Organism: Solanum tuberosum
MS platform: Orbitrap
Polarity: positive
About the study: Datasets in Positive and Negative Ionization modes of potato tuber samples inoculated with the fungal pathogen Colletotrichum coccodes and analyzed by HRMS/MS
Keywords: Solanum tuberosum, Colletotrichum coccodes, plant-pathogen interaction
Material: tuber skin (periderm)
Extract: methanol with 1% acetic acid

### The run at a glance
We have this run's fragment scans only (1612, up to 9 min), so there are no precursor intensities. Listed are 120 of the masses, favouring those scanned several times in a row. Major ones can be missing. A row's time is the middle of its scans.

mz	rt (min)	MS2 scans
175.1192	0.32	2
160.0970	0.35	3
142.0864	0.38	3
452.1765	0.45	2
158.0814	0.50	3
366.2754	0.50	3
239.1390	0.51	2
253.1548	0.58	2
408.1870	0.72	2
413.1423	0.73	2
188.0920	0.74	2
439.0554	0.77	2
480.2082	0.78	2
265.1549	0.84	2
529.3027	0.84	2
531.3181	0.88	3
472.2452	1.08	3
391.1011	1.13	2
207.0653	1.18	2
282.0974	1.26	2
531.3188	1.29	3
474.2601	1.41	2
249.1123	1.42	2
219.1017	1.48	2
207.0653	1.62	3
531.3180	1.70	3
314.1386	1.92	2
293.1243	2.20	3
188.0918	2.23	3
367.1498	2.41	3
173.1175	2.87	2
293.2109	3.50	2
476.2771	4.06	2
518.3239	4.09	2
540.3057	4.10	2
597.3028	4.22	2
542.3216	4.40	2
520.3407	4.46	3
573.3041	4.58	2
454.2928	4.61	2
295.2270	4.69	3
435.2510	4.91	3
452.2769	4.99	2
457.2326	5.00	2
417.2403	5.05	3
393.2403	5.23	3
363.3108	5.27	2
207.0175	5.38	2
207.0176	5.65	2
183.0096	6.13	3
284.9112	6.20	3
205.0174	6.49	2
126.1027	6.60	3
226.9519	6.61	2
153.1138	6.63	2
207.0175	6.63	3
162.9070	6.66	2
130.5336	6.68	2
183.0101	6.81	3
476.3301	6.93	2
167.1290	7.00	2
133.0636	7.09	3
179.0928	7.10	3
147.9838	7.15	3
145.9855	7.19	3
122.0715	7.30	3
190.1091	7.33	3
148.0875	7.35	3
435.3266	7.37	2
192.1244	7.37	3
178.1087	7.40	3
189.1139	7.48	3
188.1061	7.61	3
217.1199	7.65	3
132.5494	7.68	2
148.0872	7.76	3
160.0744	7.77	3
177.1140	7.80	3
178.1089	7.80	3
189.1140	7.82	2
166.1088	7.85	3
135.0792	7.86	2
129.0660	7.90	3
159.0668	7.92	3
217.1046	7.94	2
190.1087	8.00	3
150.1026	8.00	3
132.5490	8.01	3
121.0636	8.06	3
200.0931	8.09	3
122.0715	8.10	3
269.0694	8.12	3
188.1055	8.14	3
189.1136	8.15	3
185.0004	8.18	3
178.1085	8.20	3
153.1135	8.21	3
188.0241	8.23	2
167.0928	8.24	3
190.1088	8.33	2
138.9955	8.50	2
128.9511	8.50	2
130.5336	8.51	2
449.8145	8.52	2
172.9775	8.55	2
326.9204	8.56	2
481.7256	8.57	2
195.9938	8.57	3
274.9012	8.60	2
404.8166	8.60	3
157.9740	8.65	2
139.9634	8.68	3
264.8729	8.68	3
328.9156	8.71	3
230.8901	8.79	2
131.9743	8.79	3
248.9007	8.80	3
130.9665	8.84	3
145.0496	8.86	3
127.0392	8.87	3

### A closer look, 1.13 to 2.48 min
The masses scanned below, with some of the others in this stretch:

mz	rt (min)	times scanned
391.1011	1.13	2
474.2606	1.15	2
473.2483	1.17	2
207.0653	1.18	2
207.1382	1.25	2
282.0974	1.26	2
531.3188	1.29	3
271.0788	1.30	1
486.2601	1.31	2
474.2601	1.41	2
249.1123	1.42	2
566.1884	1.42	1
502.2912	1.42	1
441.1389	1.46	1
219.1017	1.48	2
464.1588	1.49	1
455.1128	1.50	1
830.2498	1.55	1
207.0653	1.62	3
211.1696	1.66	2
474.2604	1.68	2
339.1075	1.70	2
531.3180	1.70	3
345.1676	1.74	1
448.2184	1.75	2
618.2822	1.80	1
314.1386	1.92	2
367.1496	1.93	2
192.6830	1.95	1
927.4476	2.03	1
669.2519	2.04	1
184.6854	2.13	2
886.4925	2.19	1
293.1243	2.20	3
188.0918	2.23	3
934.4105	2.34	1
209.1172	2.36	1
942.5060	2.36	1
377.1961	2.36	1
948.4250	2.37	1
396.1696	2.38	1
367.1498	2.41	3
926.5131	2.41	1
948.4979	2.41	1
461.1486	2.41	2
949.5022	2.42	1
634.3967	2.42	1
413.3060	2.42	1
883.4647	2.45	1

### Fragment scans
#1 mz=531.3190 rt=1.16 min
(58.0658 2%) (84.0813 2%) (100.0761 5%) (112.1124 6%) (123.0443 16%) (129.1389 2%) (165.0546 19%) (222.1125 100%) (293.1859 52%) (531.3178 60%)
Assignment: [M+H]+ of C28H42N4O6, probably Kukoamine A, O=C(CCc1ccc(O)c(O)c1)NCCCNCCCCNCCCNC(=O)CCc1ccc(O)c(O)c1. (p = 0.82).
Assigned peaks:
  100.0761 = C5H10NO+
  112.1124 = C7H14N+
  123.0443 = C7H7O2+ (piece *Cc1ccc(O)c(O)c1)
  165.0546 = C9H9O3+ (piece *C(=O)CCc1ccc(O)c(O)c1)
  222.1125 = C12H16NO3+ (piece *CCCNC(=O)CCc1ccc(O)c(O)c1)
  293.1859 = C16H25N2O3+ (piece *CCCCNCCCNC(=O)CCc1ccc(O)c(O)c1)
  531.3178 = C28H43N4O6+ (precursor)
Structure candidates for C28H42N4O6 [M+H]+, most likely first:
  0.82 Kukoamine A, O=C(CCc1ccc(O)c(O)c1)NCCCNCCCCNCCCNC(=O)CCc1ccc(O)c(O)c1
  0.14 Kukoamine B, NCCCN(CCCCNCCCNC(=O)CCc1ccc(O)c(O)c1)C(=O)CCc1ccc(O)c(O)c1
  0.04 not listed

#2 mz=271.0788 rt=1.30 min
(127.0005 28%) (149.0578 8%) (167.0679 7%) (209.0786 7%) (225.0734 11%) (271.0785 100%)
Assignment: Ion C10H16NaO7+, likely [M+Na]+ of C10H16O7; structure open. (p = 0.86).
Assigned peaks:
  127.0005 = C3H4NaO4+
  149.0578 = C7H10NaO2+
  167.0679 = C7H12NaO3+
  209.0786 = C9H14NaO4+ (loss of CH2O3)
  225.0734 = C9H14NaO5+ (loss of CH2O2)
  271.0785 = C10H16NaO7+ (precursor)

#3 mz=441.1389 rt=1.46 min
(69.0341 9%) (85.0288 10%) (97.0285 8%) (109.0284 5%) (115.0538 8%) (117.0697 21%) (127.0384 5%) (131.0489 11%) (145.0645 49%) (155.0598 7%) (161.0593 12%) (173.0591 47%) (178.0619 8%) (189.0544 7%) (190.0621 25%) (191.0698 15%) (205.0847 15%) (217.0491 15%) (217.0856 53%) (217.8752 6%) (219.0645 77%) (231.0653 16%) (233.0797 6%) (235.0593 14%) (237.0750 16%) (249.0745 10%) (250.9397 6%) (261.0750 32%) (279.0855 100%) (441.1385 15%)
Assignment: Neutral losses: C6H10O5 to 279.0855, C6H12O6 to 261.0750. Fragments with one fitting formula: 117.0697 C9H9+, 109.0284 C6H5O2+, 97.0285 C5H5O2+, 85.0288 C4H5O2+, 69.0341 C4H5O+.

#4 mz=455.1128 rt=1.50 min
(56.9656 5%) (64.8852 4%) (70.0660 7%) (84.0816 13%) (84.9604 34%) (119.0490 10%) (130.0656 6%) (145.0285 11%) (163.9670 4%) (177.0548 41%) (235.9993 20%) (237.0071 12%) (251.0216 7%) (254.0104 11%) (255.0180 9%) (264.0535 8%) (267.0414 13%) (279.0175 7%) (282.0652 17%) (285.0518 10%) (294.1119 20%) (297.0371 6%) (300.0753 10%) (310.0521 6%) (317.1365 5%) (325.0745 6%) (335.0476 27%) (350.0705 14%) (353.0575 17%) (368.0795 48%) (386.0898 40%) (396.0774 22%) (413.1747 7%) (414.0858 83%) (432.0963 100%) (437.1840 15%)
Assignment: Fragments with one fitting formula: 130.0656 C9H8N+, 84.0816 C5H10N+.

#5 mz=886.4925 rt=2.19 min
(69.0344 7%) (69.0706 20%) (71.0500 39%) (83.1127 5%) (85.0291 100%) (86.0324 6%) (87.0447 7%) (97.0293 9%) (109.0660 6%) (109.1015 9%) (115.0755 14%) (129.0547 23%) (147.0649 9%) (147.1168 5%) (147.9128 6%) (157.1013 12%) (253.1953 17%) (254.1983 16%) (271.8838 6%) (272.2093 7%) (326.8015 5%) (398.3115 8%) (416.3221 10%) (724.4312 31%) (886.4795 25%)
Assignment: Fragments with one fitting formula: 157.1013 C12H13+, 147.1168 C11H15+, 129.0547 C6H9O3+, 115.0755 C6H11O2+, 109.1015 C8H13+, 87.0447 C4H7O2+, 85.0291 C4H5O2+, 69.0706 C5H9+.

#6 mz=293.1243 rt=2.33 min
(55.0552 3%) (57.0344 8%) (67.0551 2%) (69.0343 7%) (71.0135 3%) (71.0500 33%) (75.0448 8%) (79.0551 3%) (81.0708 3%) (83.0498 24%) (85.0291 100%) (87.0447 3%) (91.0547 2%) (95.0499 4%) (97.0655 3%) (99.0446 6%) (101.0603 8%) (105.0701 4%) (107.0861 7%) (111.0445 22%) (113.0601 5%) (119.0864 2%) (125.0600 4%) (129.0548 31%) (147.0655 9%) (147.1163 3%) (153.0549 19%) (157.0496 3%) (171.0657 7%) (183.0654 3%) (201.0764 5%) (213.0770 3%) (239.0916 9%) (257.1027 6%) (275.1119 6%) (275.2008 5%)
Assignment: Ion formula probably C12H21O8+. A better scan would help confirm this. (p = 0.52).
Assigned peaks:
  57.0344 = C3H5O+
  69.0343 = C4H5O+
  71.0500 = C4H7O+
  75.0448 = C3H7O2+
  83.0498 = C5H7O+
  85.0291 = C4H5O2+
  95.0499 = C6H7O+
  99.0446 = C5H7O2+
  101.0603 = C5H9O2+
  107.0861 = C8H11+
  111.0445 = C6H7O2+
  113.0601 = C6H9O2+
  129.0548 = C6H9O3+
  147.0655 = C6H11O4+
  153.0549 = C8H9O3+
  171.0657 = C8H11O4+
  201.0764 = C9H13O5+ (loss of C3H8O3)
  239.0916 = C12H15O5+ (loss of 3 H2O)
  257.1027 = C12H17O6+ (loss of 2 H2O)

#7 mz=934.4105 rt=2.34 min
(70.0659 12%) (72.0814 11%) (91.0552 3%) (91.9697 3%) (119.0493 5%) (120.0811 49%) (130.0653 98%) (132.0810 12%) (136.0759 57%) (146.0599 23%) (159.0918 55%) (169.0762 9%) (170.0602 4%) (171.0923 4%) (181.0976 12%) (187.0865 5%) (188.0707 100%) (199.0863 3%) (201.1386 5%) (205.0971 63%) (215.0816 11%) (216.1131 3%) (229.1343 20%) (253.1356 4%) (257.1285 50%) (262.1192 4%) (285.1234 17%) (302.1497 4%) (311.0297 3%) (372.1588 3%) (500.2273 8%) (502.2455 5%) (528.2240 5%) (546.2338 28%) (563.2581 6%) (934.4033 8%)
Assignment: Ion C48H56N9O11+, likely [M+H]+ of C48H55N9O11; structure open. (p = 0.72).
Assigned peaks:
  70.0659 = C4H8N+
  72.0814 = C4H10N+
  119.0493 = C8H7O+
  120.0811 = C8H10N+
  130.0653 = C9H8N+
  132.0810 = C9H10N+
  136.0759 = C8H10NO+
  146.0599 = C9H8NO+
  159.0918 = C10H11N2+
  169.0762 = C11H9N2+
  170.0602 = C11H8NO+
  171.0923 = C11H11N2+
  181.0976 = C9H13N2O2+
  187.0865 = C11H11N2O+
  188.0707 = C11H10NO2+
  201.1386 = C13H17N2+
  205.0971 = C11H13N2O2+
  215.0816 = C12H11N2O2+
  229.1343 = C14H17N2O+
  257.1285 = C15H17N2O2+
  262.1192 = C13H16N3O3+
  285.1234 = C16H17N2O3+
  934.4033 = C48H56N9O11+ (precursor)

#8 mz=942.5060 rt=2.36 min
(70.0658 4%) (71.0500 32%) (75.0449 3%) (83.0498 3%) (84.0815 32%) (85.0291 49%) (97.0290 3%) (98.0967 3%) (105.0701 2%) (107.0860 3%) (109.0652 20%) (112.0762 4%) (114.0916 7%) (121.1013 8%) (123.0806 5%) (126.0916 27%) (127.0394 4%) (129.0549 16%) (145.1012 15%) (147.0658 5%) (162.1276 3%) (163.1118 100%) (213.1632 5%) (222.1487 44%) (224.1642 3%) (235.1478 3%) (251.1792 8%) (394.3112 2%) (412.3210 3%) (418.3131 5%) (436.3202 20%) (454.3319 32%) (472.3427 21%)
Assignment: Fragments with one fitting formula: 163.1118 C11H15O+, 147.0658 C6H11O4+, 145.1012 C11H13+, 129.0549 C6H9O3+, 126.0916 C7H12NO+, 123.0806 C8H11O+, 121.1013 C9H13+, 114.0916 C6H12NO+, 109.0652 C7H9O+, 85.0291 C4H5O2+, 84.0815 C5H10N+. Possible markers: 84.0815 (lysine or pipecolate immonium).

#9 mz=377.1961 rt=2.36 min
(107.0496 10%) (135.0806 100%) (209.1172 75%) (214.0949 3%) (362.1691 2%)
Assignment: [M+H]+ of C21H28O6, probably Bisphenol A bis(2,3-dihydroxypropyl) ether, CC(C)(c1ccc(OCC(O)CO)cc1)c1ccc(OCC(O)CO)cc1. (p = 0.85).
Assigned peaks:
  107.0496 = C7H7O+
  135.0806 = C9H11O+
  209.1172 = C12H17O3+ (piece *C(C)(C)c1ccc(OCC(O)CO)cc1)
Structure candidates for C21H28O6 [M+H]+, most likely first:
  0.85 Bisphenol A bis(2,3-dihydroxypropyl) ether, CC(C)(c1ccc(OCC(O)CO)cc1)c1ccc(OCC(O)CO)cc1
  0.15 not listed

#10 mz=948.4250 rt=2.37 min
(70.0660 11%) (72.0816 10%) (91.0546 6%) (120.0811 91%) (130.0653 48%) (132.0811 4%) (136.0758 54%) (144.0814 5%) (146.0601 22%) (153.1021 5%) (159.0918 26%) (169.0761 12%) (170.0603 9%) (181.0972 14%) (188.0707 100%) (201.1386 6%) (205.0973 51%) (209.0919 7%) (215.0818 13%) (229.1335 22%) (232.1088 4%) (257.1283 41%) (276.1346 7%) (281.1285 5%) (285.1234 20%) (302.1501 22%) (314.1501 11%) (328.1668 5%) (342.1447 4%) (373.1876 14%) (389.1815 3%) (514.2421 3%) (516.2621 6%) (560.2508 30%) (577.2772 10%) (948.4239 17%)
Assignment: Ion C49H58N9O11+, likely [M+H]+ of C49H57N9O11; structure open. (p = 0.89). Class: Carboxylic acids and derivatives.
Assigned peaks:
  70.0660 = C4H8N+
  72.0816 = C4H10N+
  91.0546 = C7H7+
  120.0811 = C8H10N+
  130.0653 = C9H8N+
  132.0811 = C9H10N+
  136.0758 = C8H10NO+
  144.0814 = C10H10N+
  146.0601 = C9H8NO+
  153.1021 = C8H13N2O+
  159.0918 = C10H11N2+
  169.0761 = C11H9N2+
  170.0603 = C11H8NO+
  181.0972 = C9H13N2O2+
  188.0707 = C11H10NO2+
  201.1386 = C13H17N2+
  205.0973 = C11H13N2O2+
  209.0919 = C10H13N2O3+
  215.0818 = C12H11N2O2+
  229.1335 = C14H17N2O+
  232.1088 = C12H14N3O2+
  257.1283 = C15H17N2O2+
  276.1346 = C14H18N3O3+
  281.1285 = C17H17N2O2+
  285.1234 = C16H17N2O3+
  302.1501 = C16H20N3O3+
  314.1501 = C17H20N3O3+
  328.1668 = C18H22N3O3+
  948.4239 = C49H58N9O11+ (precursor)

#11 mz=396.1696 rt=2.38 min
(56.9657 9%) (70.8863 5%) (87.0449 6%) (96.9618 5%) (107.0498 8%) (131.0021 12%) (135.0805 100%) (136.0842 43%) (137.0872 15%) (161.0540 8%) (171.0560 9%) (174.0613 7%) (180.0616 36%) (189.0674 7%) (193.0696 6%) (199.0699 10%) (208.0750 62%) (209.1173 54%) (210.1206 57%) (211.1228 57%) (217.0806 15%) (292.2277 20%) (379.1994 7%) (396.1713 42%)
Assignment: Fragments with one fitting formula: 135.0805 C9H11O+, 107.0498 C7H7O+, 87.0449 C4H7O2+.

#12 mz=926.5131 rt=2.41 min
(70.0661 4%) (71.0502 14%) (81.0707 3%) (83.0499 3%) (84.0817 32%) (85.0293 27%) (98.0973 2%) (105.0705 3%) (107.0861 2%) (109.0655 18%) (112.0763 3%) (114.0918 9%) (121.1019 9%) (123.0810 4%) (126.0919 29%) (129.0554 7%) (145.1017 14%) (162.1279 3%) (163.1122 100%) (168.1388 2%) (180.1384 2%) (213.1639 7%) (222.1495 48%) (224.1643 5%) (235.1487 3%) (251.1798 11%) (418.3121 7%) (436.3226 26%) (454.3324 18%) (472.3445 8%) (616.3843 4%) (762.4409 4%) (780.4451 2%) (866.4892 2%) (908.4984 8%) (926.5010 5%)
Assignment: Ion C47H76NO17+, likely [M+H]+ of C47H75NO17; structure open. (p = 0.82).
Assigned peaks:
  70.0661 = C4H8N+
  71.0502 = C4H7O+
  84.0817 = C5H10N+
  85.0293 = C4H5O2+
  109.0655 = C7H9O+
  114.0918 = C6H12NO+
  121.1019 = C9H13+
  123.0810 = C8H11O+
  126.0919 = C7H12NO+
  129.0554 = C6H9O3+
  145.1017 = C11H13+
  163.1122 = C11H15O+
  213.1639 = C16H21+
  222.1495 = C13H20NO2+
  224.1643 = C13H22NO2+
  251.1798 = C19H23+
  418.3121 = C29H40NO+
  436.3226 = C29H42NO2+
  454.3324 = C29H44NO3+
  472.3445 = C29H46NO4+
  616.3843 = C35H54NO8+

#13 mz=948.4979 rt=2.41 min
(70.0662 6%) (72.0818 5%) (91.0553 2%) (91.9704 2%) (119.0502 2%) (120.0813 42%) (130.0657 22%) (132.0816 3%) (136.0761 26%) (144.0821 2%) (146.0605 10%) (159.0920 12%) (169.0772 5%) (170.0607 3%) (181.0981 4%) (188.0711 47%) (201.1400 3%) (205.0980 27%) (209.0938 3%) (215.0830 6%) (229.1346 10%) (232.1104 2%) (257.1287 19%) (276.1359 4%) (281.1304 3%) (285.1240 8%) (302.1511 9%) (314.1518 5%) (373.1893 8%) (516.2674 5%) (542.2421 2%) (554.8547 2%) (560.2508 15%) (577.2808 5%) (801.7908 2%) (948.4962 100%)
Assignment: Appears at about the same time as scan 12, and the two masses fit one molecule, C47H75NO17, as [M+H]+ there and [M+Na]+ here. The ion is then C47H75NNaO17+.
Assigned peaks:
  70.0662 = C4H8N+
  72.0818 = C4H10N+
  91.0553 = C7H7+
  119.0502 = C8H7O+
  120.0813 = C8H10N+
  130.0657 = C9H8N+
  132.0816 = C9H10N+
  136.0761 = C8H10NO+
  144.0821 = C10H10N+
  146.0605 = C9H8NO+
  170.0607 = C11H8NO+
  188.0711 = C11H10NO2+
  209.0938 = C13H14NaO+
  232.1104 = C15H15NNa+
  276.1359 = C17H19NNaO+
  302.1511 = C18H22O4+•
  314.1518 = C20H21NNaO+
  373.1893 = C21H27NO5+•
  542.2421 = C20H41NNaO14+
  560.2508 = C29H38NO10+
  577.2808 = C32H42NaO8+
  948.4962 = C47H75NNaO17+ (precursor)

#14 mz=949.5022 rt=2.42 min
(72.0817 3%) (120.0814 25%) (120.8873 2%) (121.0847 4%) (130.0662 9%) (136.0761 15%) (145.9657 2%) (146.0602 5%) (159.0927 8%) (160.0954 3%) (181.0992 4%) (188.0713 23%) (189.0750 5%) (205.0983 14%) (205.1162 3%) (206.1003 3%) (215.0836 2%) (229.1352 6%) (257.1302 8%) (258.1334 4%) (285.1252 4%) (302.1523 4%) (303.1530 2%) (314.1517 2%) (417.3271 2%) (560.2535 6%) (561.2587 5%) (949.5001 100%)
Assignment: Fragments with one fitting formula: 159.0927 C10H11N2+, 136.0761 C8H10NO+, 120.0814 C8H10N+. Possible markers: 159.0927 (tryptophan immonium), 136.0761 (tyrosine immonium), 120.0814 (phenylalanine immonium).

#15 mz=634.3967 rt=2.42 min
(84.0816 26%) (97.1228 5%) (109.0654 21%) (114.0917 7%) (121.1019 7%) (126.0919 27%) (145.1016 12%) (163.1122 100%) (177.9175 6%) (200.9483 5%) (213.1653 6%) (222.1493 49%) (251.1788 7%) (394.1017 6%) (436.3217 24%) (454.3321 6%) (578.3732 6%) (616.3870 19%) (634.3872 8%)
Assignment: Neutral losses: H2O to 616.3870. Fragments with one fitting formula: 163.1122 C11H15O+, 145.1016 C11H13+, 126.0919 C7H12NO+, 121.1019 C9H13+, 114.0917 C6H12NO+, 109.0654 C7H9O+.

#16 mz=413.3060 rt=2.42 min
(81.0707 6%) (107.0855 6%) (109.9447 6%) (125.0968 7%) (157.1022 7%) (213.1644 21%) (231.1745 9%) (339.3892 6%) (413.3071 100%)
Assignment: Tentatively Calcipotriol, C=C1C(=CC=C2CCCC3(C)C2CCC3C(C)C=CC(O)C2CC2)CC(O)CC1O (C27H40O3, [M+H]+). (p = 0.61).
Assigned peaks:
  81.0707 = C6H9+
  107.0855 = C8H11+
  125.0968 = C8H13O+
  157.1022 = C12H13+
  213.1644 = C16H21+
  231.1745 = C16H23O+
  413.3071 = C27H41O3+ (precursor)
Structure candidates for C27H40O3 [M+H]+, most likely first:
  0.61 Calcipotriol, C=C1C(=CC=C2CCCC3(C)C2CCC3C(C)C=CC(O)C2CC2)CC(O)CC1O
  0.05 Testosterone cypionate, CC12CCC(=O)C=C1CCC1C2CCC2(C)C(OC(=O)CCC3CCCC3)CCC12
  0.05 CC1COC23OC4CC5C6CCC7CC(=O)CCC7(C)C6CCC5(C)C4C2(C)C3C1
  0.04 CC(=O)OC1CCC2(C)C(=CCC3C2CCC2(C)C3CC3CCCCC32C(C)=O)C1
  0.04 CC12CCC3C(CC=C4CC(OC(=O)CCC5CCCC5)CCC43C)C1CCC2=O
  0.21 not listed

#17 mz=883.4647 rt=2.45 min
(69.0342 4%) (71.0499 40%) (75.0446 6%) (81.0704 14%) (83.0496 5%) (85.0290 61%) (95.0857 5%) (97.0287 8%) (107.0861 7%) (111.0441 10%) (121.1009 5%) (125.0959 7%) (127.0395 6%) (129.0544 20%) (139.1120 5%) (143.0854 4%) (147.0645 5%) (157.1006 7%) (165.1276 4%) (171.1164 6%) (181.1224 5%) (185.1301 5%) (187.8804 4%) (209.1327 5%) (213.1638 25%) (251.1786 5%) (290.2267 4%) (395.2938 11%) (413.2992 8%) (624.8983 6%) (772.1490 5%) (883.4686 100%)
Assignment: Fragments with one fitting formula: 165.1276 C11H17O+, 143.0854 C11H11+, 139.1120 C9H15O+, 127.0395 C6H7O3+, 111.0441 C6H7O2+, 107.0861 C8H11+, 97.0287 C5H5O2+, 95.0857 C7H11+, 85.0290 C4H5O2+, 83.0496 C5H7O+, 81.0704 C6H9+, 75.0446 C3H7O2+, 71.0499 C4H7O+, 69.0342 C4H5O+.

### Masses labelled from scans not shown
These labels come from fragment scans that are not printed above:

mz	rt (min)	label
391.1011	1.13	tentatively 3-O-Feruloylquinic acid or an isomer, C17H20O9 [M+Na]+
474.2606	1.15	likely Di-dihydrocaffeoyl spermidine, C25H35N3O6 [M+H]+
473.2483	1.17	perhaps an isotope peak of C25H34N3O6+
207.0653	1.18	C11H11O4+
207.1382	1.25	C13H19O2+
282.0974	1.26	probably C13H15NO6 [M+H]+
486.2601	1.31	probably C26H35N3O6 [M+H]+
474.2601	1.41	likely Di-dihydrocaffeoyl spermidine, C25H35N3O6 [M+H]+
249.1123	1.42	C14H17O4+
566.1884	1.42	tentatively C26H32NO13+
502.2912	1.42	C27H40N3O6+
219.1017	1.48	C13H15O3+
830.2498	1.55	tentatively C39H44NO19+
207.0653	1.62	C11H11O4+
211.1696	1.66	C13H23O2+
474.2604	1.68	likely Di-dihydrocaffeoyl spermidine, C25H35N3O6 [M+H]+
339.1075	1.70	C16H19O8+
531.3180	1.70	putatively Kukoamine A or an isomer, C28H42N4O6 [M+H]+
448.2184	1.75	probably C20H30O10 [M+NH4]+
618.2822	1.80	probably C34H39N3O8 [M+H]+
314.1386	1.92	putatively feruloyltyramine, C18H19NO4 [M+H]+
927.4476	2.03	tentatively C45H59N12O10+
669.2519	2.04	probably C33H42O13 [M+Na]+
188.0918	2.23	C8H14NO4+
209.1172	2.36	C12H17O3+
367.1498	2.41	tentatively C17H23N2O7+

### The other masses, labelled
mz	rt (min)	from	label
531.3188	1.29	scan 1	likely Kukoamine A, C28H42N4O6 [M+H]+
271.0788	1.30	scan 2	probably C10H16O7 [M+Na]+
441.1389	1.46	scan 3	unassigned
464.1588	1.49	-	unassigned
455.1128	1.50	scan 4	unassigned
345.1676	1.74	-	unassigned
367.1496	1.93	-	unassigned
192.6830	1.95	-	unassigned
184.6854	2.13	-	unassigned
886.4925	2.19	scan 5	unassigned
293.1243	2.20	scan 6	tentatively C12H21O8+
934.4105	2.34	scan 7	probably C48H55N9O11 [M+H]+
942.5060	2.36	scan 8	unassigned
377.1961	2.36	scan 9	likely Bisphenol A bis(2,3-dihydroxypropyl) ether, C21H28O6 [M+H]+, usually a lab contaminant
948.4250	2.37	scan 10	probably C49H57N9O11 [M+H]+
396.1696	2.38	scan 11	unassigned
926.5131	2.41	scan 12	probably C47H75NO17 [M+H]+
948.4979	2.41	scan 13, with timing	probably [M+Na]+ of the molecule that gives 926.5131 (C47H75NO17)
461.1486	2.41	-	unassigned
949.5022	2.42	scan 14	unassigned
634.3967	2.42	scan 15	unassigned
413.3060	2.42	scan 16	tentatively Calcipotriol, C27H40O3 [M+H]+
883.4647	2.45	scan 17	unassigned

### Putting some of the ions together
- At 2.41 min, 2 masses probably come from one molecule, C47H75NO17: 926.5131 [M+H]+ and 948.4979 [M+Na]+.